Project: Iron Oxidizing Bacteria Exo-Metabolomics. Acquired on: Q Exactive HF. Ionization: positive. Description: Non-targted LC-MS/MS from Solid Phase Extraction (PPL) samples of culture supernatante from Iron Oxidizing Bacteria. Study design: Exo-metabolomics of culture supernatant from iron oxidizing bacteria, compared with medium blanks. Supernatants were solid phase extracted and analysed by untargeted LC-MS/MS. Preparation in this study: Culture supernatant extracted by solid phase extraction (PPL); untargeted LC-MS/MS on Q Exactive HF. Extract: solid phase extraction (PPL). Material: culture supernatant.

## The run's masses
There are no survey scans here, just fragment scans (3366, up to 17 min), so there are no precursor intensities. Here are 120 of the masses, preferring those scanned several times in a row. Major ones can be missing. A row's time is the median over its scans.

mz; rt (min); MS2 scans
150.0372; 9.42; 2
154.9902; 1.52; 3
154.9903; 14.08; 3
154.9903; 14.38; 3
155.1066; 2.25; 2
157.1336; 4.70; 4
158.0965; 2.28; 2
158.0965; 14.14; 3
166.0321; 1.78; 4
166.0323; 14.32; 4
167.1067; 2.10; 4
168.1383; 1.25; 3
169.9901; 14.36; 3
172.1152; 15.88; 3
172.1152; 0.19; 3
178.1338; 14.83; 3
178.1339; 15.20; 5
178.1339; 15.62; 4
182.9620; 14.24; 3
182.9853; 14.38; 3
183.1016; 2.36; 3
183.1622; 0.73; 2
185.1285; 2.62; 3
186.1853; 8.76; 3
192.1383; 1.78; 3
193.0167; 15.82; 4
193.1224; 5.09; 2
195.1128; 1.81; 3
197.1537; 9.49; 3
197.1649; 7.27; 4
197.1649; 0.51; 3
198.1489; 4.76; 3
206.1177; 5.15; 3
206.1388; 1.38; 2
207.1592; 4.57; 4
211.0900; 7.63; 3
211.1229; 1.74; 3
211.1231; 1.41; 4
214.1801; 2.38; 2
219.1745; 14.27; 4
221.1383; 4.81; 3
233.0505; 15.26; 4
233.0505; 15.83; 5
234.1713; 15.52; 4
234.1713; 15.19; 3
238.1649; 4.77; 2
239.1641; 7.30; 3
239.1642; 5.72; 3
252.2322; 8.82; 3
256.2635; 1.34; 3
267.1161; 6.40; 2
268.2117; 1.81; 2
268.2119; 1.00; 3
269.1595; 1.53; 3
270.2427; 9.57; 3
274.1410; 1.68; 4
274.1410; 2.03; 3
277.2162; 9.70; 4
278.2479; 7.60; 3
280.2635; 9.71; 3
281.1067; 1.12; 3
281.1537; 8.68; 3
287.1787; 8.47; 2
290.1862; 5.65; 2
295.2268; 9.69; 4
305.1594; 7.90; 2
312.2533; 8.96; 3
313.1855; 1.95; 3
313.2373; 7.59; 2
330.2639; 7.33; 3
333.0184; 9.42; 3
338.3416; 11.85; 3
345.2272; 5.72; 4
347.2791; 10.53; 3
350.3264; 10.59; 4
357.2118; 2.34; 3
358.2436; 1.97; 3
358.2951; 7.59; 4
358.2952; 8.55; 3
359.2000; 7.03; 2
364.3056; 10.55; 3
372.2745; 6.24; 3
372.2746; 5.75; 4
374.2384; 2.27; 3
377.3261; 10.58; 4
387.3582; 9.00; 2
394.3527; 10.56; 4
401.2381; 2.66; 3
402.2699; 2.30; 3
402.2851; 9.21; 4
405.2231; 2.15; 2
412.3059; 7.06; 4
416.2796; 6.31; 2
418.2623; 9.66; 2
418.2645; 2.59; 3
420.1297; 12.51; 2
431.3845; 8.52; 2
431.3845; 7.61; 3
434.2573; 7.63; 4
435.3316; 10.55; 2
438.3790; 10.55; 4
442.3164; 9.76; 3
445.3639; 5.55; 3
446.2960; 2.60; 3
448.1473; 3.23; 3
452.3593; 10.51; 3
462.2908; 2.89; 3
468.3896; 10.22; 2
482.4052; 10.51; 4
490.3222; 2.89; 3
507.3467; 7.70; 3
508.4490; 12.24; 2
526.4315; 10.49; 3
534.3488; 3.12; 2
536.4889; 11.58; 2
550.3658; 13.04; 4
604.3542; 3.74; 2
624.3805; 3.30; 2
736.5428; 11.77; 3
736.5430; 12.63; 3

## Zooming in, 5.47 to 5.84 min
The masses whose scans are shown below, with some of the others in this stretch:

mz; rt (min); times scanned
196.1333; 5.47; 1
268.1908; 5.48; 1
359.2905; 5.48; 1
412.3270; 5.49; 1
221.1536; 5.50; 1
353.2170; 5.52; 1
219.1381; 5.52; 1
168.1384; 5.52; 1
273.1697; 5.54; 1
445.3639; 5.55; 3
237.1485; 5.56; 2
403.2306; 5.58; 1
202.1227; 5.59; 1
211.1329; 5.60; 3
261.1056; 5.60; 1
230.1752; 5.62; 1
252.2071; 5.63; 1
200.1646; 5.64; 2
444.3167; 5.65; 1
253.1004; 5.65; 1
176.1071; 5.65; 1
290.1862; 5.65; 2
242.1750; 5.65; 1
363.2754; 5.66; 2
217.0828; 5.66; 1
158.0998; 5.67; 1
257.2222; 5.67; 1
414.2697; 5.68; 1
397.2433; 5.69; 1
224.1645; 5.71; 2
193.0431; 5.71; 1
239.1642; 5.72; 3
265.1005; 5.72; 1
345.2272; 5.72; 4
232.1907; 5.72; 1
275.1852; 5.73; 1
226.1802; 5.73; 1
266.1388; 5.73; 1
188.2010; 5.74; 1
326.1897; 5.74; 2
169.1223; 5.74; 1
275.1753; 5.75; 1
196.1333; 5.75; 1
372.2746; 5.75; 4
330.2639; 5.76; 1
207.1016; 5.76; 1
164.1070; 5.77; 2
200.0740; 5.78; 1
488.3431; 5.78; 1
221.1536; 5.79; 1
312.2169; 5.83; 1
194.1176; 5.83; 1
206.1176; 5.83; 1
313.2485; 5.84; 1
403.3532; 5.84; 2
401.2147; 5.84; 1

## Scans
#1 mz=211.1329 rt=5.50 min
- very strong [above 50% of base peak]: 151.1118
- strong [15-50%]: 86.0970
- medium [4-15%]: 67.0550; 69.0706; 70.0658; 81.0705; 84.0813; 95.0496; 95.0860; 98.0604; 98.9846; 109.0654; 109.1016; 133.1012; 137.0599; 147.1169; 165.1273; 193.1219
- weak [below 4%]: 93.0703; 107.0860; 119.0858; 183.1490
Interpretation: Losses from the precursor: C2H4O2 to 151.1118. Fragments with one fitting formula: 151.1118 C10H15O+, 109.1016 C8H13+, 95.0860 C7H11+, 86.0970 C5H12N+, 81.0705 C6H9+.

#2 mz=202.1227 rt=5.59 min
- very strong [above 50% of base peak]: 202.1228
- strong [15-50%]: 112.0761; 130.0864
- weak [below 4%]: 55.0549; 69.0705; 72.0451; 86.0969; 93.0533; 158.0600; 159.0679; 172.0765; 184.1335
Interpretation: Ion formula probably C13H16NO+.

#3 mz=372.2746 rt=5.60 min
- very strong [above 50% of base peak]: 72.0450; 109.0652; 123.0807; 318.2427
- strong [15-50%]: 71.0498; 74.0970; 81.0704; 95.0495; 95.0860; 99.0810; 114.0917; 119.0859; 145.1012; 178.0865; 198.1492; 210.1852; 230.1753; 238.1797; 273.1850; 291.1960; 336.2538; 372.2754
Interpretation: Losses from the precursor: 2 H2O to 336.2538, 3 H2O to 318.2427. Likely formula C20H37NO5 ([M+H]+, ion C20H38NO5+).

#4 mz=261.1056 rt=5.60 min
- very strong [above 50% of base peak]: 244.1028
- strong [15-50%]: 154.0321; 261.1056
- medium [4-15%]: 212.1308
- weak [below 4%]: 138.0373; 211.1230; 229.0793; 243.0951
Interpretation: Ion formula probably C14H17N2OS+.
Chance of each structure for C14H16N2OS [M+H]+: 4-(4-amino-3-methylphenyl)sulfinyl-2-methylaniline, Cc1cc(S(=O)c2ccc(N)c(C)c2)ccc1N, p=39% | N-methyl-4-[4-(methylamino)phenyl]sulfinylaniline, CNc1ccc(S(=O)c2ccc(NC)cc2)cc1, p=11% | 4-(4-amino-2-methylphenyl)sulfinyl-3-methylaniline, Cc1cc(N)ccc1S(=O)c1ccc(N)cc1C, p=5% | none of these, p=45%

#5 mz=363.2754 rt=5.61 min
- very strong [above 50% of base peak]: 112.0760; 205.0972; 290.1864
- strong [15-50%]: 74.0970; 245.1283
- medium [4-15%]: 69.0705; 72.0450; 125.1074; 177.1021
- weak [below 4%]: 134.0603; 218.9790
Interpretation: Fragments with one fitting formula: 125.1074 C7H13N2+, 112.0760 C6H10NO+, 74.0970 C4H12N+, 72.0450 C3H6NO+, 69.0705 C5H9+. Tentative formulas, best first: C20H35N4O2+ 0.75. Top candidate: [M+H]+ of C20H34N4O2.

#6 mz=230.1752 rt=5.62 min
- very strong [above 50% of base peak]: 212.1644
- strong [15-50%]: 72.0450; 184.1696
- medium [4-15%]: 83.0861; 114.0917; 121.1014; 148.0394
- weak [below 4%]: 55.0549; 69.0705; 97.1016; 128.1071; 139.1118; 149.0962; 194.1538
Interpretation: Likely formula C12H23NO3 ([M+H]+, ion C12H24NO3+). Class: Fatty Acyls.
Chance of each structure for C12H23NO3 [M+H]+: 10-(dimethylamino)-10-oxodecanoic acid, CN(C)C(=O)CCCCCCCCC(=O)O (in silico), p=20% | none of these, p=80%

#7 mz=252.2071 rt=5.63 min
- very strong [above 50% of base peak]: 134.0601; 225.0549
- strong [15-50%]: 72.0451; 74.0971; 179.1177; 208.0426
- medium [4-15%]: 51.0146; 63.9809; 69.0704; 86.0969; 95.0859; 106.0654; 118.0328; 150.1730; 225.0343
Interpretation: Fragments with one fitting formula: 106.0654 C7H8N+, 95.0859 C7H11+, 86.0969 C5H12N+, 74.0971 C4H12N+.

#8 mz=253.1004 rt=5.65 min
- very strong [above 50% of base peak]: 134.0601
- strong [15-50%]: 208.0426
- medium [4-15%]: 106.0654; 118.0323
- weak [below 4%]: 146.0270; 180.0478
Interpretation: Ion formula probably C12H17N2O2S+.

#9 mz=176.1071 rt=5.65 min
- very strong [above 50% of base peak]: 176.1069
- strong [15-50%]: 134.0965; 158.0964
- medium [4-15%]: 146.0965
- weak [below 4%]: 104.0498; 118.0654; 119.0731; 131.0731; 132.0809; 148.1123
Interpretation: Likely formula C11H13NO ([M+H]+, ion C11H14NO+).

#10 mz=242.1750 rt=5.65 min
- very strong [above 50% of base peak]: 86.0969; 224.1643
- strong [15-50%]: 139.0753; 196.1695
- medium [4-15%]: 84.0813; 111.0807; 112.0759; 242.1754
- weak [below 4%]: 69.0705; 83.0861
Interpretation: Likely formula C13H23NO3 ([M+H]+, ion C13H24NO3+).
Chance of each structure for C13H23NO3 [M+H]+: O=C(O)CCCCCCC(=O)N1CCCCC1 (in silico), p=19% | none of these, p=81%

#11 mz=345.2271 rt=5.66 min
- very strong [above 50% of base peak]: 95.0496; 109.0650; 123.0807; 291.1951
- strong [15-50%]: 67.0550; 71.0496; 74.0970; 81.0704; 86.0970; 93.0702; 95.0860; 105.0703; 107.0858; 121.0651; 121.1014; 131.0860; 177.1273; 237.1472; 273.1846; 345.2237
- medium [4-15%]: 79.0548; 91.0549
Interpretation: Losses from the precursor: 3 H2O to 291.1951. Fragments with one fitting formula: 123.0807 C8H11O+, 109.0650 C7H9O+, 95.0496 C6H7O+, 81.0704 C6H9+, 71.0496 C4H7O+.

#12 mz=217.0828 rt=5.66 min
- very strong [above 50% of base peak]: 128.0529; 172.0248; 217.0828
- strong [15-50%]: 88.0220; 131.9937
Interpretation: Likely formula C9H16N2S2 ([M+H]+, ion C9H17N2S2+).
Chance of each structure for C9H16N2S2 [M+H]+: CN(C)C(=S)C(=S)N1CCCCC1 (in silico), p=10% | none of these, p=90%

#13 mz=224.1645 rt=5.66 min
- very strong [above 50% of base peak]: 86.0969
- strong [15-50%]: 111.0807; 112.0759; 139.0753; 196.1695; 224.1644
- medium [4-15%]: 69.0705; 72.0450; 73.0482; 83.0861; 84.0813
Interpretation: Comes out with scan 10, and the two masses fit one molecule, C13H23NO3, as [M+H]+ there and [M+H-H2O]+ here. The ion is then C13H22NO2+.

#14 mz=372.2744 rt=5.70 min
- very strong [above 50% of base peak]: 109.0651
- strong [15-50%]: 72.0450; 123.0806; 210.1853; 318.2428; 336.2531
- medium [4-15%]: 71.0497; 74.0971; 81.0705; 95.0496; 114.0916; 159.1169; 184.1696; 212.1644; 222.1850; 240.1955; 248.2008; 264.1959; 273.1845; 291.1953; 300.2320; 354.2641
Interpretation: The ion is C20H38NO5+.

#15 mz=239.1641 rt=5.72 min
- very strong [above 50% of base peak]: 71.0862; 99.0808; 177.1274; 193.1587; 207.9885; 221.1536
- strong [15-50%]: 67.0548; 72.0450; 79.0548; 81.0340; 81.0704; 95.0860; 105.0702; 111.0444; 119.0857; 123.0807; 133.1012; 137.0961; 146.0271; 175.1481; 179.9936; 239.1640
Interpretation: Losses from the precursor: H2O to 221.1536, CH2O2 to 193.1587, CH2O2 + H2O to 175.1481. The ion is C14H23O3+.

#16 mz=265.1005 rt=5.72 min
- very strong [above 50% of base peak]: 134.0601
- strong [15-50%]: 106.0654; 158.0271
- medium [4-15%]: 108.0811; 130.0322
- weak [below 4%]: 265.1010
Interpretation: Likely formula C13H16N2O2S ([M+H]+, ion C13H17N2O2S+).

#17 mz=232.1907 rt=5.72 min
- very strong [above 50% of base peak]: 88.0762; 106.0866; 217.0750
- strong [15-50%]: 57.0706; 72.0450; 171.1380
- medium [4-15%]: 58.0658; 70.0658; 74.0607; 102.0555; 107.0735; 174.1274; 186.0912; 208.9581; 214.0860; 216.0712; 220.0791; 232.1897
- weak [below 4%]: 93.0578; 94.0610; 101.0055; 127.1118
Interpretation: Likely formula C12H25NO3 ([M+H]+, ion C12H26NO3+).
Chance of each structure for C12H25NO3 [M+H]+: N,N-bis(2-hydroxyethyl)octanamide, CCCCCCCC(=O)N(CCO)CCO, p=38% | none of these, p=62%

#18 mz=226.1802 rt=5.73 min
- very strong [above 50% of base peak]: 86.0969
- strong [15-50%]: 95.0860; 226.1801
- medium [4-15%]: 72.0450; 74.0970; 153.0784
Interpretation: Likely formula C13H23NO2 ([M+H]+, ion C13H24NO2+).

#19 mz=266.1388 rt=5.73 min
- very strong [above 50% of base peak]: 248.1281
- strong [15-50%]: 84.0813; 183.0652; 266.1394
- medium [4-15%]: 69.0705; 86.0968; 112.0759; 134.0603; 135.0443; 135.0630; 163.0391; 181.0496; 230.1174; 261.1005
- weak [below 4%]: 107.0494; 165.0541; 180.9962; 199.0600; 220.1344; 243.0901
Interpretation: The ion is C14H20NO4+.

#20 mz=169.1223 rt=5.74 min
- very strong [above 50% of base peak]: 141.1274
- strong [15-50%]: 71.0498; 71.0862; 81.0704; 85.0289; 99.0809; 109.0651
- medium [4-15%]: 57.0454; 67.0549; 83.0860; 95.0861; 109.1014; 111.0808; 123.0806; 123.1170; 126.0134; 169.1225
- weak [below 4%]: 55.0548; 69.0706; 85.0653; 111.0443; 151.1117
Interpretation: The ion is C10H17O2+.

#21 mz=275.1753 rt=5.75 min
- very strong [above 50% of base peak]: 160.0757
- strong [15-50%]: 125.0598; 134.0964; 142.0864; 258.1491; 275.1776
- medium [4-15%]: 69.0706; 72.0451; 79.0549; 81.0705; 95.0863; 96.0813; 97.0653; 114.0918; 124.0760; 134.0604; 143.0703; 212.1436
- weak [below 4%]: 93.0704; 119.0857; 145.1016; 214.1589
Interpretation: The ion is C16H23N2O2+.

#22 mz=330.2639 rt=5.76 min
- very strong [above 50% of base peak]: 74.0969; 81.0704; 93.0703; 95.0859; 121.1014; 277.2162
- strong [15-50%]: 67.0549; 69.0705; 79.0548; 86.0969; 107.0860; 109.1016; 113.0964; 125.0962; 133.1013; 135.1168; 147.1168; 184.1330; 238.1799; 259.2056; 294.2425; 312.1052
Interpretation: The ion is C18H36NO4+.

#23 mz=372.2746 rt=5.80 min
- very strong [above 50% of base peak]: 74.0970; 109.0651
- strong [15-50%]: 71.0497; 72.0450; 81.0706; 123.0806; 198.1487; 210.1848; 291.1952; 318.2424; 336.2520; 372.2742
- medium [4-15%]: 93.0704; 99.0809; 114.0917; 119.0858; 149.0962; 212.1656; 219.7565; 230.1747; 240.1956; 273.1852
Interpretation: Likely formula C20H37NO5 ([M+H]+, ion C20H38NO5+).

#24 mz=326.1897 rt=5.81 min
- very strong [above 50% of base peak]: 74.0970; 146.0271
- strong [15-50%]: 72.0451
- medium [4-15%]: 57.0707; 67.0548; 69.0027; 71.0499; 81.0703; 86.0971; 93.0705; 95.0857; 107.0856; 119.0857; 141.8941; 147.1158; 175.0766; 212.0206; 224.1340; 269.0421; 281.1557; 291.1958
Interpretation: Fragments with one fitting formula: 107.0856 C8H11+, 95.0857 C7H11+, 74.0970 C4H12N+, 72.0451 C3H6NO+, 67.0548 C5H7+. Tentative formulas, best first: C16H28N3O2S+ 0.40.

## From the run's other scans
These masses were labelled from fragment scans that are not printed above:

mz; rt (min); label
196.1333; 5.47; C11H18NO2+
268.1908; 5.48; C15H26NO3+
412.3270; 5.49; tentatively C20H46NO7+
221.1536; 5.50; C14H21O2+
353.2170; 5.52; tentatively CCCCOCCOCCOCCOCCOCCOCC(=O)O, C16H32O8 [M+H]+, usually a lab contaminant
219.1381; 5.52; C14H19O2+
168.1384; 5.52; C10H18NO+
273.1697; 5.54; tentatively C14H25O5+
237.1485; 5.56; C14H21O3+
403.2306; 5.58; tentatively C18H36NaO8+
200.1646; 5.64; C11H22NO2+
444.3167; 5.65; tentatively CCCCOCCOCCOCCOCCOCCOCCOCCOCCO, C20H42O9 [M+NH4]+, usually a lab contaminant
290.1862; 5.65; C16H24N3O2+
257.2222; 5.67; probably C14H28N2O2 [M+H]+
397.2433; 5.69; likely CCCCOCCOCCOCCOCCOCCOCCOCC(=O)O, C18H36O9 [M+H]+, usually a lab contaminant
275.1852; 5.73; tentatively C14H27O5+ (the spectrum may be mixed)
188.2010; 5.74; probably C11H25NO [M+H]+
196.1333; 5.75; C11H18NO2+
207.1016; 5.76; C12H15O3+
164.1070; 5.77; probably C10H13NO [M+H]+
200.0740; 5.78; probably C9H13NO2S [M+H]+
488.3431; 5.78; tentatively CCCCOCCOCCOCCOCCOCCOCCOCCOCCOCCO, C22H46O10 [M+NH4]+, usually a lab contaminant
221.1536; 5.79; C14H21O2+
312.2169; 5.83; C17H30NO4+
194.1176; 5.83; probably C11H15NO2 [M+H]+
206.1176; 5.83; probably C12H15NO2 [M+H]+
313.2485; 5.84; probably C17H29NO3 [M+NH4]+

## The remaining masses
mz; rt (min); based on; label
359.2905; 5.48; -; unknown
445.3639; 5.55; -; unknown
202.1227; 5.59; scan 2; tentatively C13H16NO+
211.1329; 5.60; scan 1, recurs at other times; unknown (perhaps background, or a peak's tail)
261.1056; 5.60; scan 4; tentatively C14H17N2OS+
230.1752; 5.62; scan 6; probably C12H23NO3 [M+H]+
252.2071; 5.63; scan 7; unknown
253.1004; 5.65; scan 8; tentatively C12H17N2O2S+
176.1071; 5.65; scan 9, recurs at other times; probably C11H13NO [M+H]+ (perhaps background, or a peak's tail)
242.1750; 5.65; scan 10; probably C13H23NO3 [M+H]+
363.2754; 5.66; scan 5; unknown
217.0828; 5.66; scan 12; probably C9H16N2S2 [M+H]+
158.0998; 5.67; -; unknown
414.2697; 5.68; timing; probably [M+NH4]+ of the molecule that gives 397.2433 (likely CCCCOCCOCCOCCOCCOCCOCCOCC(=O)O), usually a lab contaminant
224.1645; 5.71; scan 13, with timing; probably [M+H-H2O]+ of the molecule that gives 242.1750 (C13H23NO3)
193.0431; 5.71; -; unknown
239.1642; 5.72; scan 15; C14H23O3+
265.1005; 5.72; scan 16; probably C13H16N2O2S [M+H]+
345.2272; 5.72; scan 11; unknown
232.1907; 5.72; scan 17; probably C12H25NO3 [M+H]+
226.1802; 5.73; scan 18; probably C13H23NO2 [M+H]+
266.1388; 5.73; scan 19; C14H20NO4+
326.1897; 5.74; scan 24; unknown
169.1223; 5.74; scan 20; C10H17O2+
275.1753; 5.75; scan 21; C16H23N2O2+
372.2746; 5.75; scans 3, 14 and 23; probably C20H37NO5 [M+H]+
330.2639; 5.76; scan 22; C18H36NO4+
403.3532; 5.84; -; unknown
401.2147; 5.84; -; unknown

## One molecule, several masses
- At 5.65 min, 2 masses probably come from one molecule, C13H23NO3: 242.1750 [M+H]+ and 224.1645 [M+H-H2O]+.
- At 5.69 min, 2 masses probably come from one molecule, likely CCCCOCCOCCOCCOCCOCCOCCOCC(=O)O (C18H36O9), usually a lab contaminant: 397.2433 [M+H]+ and 414.2697 [M+NH4]+.